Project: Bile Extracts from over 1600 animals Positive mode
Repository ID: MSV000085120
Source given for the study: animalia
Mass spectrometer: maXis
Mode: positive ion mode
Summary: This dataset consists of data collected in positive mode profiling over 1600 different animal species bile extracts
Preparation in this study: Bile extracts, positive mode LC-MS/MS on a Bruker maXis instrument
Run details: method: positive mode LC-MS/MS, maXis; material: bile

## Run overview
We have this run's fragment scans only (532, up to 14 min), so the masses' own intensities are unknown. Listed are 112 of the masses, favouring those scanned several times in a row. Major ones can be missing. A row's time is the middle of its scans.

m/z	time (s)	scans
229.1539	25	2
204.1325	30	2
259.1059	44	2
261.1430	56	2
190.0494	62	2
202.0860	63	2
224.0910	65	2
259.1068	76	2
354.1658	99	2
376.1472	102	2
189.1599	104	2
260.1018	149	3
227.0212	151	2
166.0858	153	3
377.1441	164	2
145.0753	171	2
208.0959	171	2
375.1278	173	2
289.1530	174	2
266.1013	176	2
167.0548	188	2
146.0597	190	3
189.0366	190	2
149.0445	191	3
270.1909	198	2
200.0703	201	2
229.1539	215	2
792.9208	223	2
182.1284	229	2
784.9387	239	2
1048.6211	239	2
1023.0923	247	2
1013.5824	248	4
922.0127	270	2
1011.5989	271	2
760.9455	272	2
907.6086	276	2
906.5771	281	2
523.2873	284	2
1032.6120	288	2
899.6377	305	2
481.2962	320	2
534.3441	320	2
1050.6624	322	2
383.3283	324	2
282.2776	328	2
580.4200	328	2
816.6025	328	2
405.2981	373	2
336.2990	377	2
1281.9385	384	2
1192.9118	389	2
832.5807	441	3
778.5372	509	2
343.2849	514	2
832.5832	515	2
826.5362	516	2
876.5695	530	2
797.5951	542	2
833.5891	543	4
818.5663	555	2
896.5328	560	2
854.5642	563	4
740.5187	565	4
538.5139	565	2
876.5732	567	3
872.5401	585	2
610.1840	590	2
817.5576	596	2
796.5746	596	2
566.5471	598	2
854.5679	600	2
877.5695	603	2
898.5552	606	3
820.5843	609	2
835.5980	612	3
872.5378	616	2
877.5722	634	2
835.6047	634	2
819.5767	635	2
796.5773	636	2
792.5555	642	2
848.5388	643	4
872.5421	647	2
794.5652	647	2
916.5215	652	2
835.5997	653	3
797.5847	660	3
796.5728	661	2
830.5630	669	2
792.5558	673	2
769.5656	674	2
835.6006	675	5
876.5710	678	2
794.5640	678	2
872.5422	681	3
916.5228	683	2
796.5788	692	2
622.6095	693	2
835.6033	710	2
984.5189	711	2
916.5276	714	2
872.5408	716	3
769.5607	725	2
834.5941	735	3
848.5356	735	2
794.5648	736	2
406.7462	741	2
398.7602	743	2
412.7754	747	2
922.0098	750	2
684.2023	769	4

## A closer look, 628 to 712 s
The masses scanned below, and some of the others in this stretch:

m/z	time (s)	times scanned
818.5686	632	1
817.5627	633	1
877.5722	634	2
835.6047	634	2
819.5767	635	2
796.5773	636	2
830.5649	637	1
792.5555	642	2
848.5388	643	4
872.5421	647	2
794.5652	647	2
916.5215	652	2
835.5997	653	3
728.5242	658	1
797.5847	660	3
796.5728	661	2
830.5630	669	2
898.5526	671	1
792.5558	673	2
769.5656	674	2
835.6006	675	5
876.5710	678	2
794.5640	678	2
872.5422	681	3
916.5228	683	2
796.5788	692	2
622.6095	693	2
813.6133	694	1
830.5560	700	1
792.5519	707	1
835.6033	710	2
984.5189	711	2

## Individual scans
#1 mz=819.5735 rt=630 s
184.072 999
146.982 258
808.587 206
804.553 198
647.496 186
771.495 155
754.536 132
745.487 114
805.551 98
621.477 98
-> Ion formula probably C47H81NO8P+.

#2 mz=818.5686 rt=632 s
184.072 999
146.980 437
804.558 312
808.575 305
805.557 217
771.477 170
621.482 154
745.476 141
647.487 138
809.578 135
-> C47H81NO8P+; most likely C47H82NO9P as [M+H-H2O]+. No structure assigned.
Peak assignments: 745.476: C43H70O8P+ (loss of C4H11N); 804.558: C46H79NO8P+ (loss of CH2)

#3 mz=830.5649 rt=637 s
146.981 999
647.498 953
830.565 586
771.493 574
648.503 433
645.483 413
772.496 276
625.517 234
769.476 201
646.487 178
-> [M+Na]+ of PC 38:5, C46H82NO8P.
Peak assignments: 146.981: C2H5NaO4P+; 771.493: C43H73NaO8P+ (loss of C3H9N); 830.565: C46H82NNaO8P+ precursor

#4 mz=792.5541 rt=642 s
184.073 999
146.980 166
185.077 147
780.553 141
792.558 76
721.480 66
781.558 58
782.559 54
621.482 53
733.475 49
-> Ion formula probably C45H79NO8P+.
Peak assignments: 721.480: C41H70O8P+ (loss of C4H9N); 733.475: C42H70O8P+ (loss of C3H9N); 792.558: C45H79NO8P+ precursor

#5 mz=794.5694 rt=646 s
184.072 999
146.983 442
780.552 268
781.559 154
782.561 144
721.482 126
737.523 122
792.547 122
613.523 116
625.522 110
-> C45H81NO8P+; most likely C45H80NO8P as [M+H]+. No structure assigned.
Peak assignments: 146.983: C4H4O4P+; 613.523: C40H69O4+; 625.522: C41H69O4+; 721.482: C41H70O8P+ (loss of C4H11N); 780.552: C44H79NO8P+ (loss of CH2)

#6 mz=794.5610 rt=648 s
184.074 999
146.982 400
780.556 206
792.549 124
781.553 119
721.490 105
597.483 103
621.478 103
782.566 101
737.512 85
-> C45H81NO8P+; most likely C45H80NO8P as [M+H]+. No structure assigned. Likely class: Glycerophospholipids.
Peak assignments: 621.478: C34H70O7P+; 737.512: C42H74O8P+ (loss of C3H7N); 780.556: C44H79NO8P+ (loss of CH2)

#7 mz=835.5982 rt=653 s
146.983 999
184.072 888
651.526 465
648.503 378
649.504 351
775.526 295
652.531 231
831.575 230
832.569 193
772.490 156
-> Tentatively the lipid PC 40:6 (C48H84NO8P, [M+H]+). The selected precursor is its M+1 isotope peak.

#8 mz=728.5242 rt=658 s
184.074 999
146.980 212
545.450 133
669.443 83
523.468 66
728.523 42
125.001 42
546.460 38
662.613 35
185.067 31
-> Ion formula probably C38H76NNaO8P+. Likely class: Glycerophospholipids.
Peak assignments: 146.980: C2H5NaO4P+; 669.443: C35H67NaO8P+ (loss of C3H9N); 728.523: C38H76NNaO8P+ precursor

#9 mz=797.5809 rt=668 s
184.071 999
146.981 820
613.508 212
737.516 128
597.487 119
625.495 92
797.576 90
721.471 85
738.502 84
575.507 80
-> Ion formula probably C45H83NO8P+.

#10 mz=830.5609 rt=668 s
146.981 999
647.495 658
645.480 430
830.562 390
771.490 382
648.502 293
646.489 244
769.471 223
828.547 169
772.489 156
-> Ion formula probably C46H82NNaO8P+. Likely class: Glycerophospholipids.
Peak assignments: 146.981: C2H5NaO4P+; 771.490: C43H73NaO8P+ (loss of C3H9N); 772.489: C42H72NNaO8P+ (loss of C4H10); 830.562: C46H82NNaO8P+ precursor

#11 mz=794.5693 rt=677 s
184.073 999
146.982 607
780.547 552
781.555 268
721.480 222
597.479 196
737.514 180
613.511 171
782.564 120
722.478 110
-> Ion formula probably C45H81NO8P+.
Peak assignments: 721.480: C41H70O8P+ (loss of C4H11N); 722.478: C40H69NO8P+ (loss of C5H12); 737.514: C42H74O8P+ (loss of C3H7N); 780.547: C44H79NO8P+ (loss of CH2)

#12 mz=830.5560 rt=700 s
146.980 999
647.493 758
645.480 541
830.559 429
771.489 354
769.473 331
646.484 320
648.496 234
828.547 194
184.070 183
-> Ion formula probably C46H82NNaO8P+. Likely class: Glycerophospholipids.
Peak assignments: 146.980: C2H5NaO4P+; 771.489: C43H73NaO8P+ (loss of C3H9N); 830.559: C46H82NNaO8P+ precursor

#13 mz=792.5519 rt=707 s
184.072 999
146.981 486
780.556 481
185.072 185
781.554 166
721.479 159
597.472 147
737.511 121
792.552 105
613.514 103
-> Ion formula probably C45H79NO8P+.
Peak assignments: 721.479: C41H70O8P+ (loss of C4H9N); 737.511: C42H74O8P+ (loss of C3H5N); 792.552: C45H79NO8P+ precursor

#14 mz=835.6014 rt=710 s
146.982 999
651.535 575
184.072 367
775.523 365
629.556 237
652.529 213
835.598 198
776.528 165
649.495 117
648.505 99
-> Ion formula probably C48H85NO8P+. The selected precursor is its M+1 isotope peak.

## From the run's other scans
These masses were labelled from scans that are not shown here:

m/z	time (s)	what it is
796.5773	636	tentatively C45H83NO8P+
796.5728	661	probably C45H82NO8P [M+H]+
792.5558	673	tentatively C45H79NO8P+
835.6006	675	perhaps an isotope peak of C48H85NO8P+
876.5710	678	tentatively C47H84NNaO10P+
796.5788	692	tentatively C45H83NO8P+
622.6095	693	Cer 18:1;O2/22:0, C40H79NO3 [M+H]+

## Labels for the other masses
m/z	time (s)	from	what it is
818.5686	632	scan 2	probably C47H82NO9P [M+H-H2O]+
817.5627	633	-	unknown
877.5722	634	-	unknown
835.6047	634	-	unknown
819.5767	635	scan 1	perhaps an isotope peak of C47H81NO8P+
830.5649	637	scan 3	PC 38:5, C46H82NO8P [M+Na]+
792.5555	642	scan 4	tentatively C45H79NO8P+
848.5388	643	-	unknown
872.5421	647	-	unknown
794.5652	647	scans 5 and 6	probably C45H80NO8P [M+H]+
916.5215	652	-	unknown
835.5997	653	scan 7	perhaps an isotope peak of C48H85NO8P+
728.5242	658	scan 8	tentatively C38H76NNaO8P+
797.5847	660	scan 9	perhaps an isotope peak of C45H83NO8P+
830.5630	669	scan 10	tentatively C46H82NNaO8P+
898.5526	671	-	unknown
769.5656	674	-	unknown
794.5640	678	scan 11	tentatively C45H81NO8P+
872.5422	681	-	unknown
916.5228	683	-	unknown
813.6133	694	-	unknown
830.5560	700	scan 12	tentatively C46H82NNaO8P+
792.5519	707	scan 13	tentatively C45H79NO8P+
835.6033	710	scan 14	perhaps an isotope peak of C48H85NO8P+
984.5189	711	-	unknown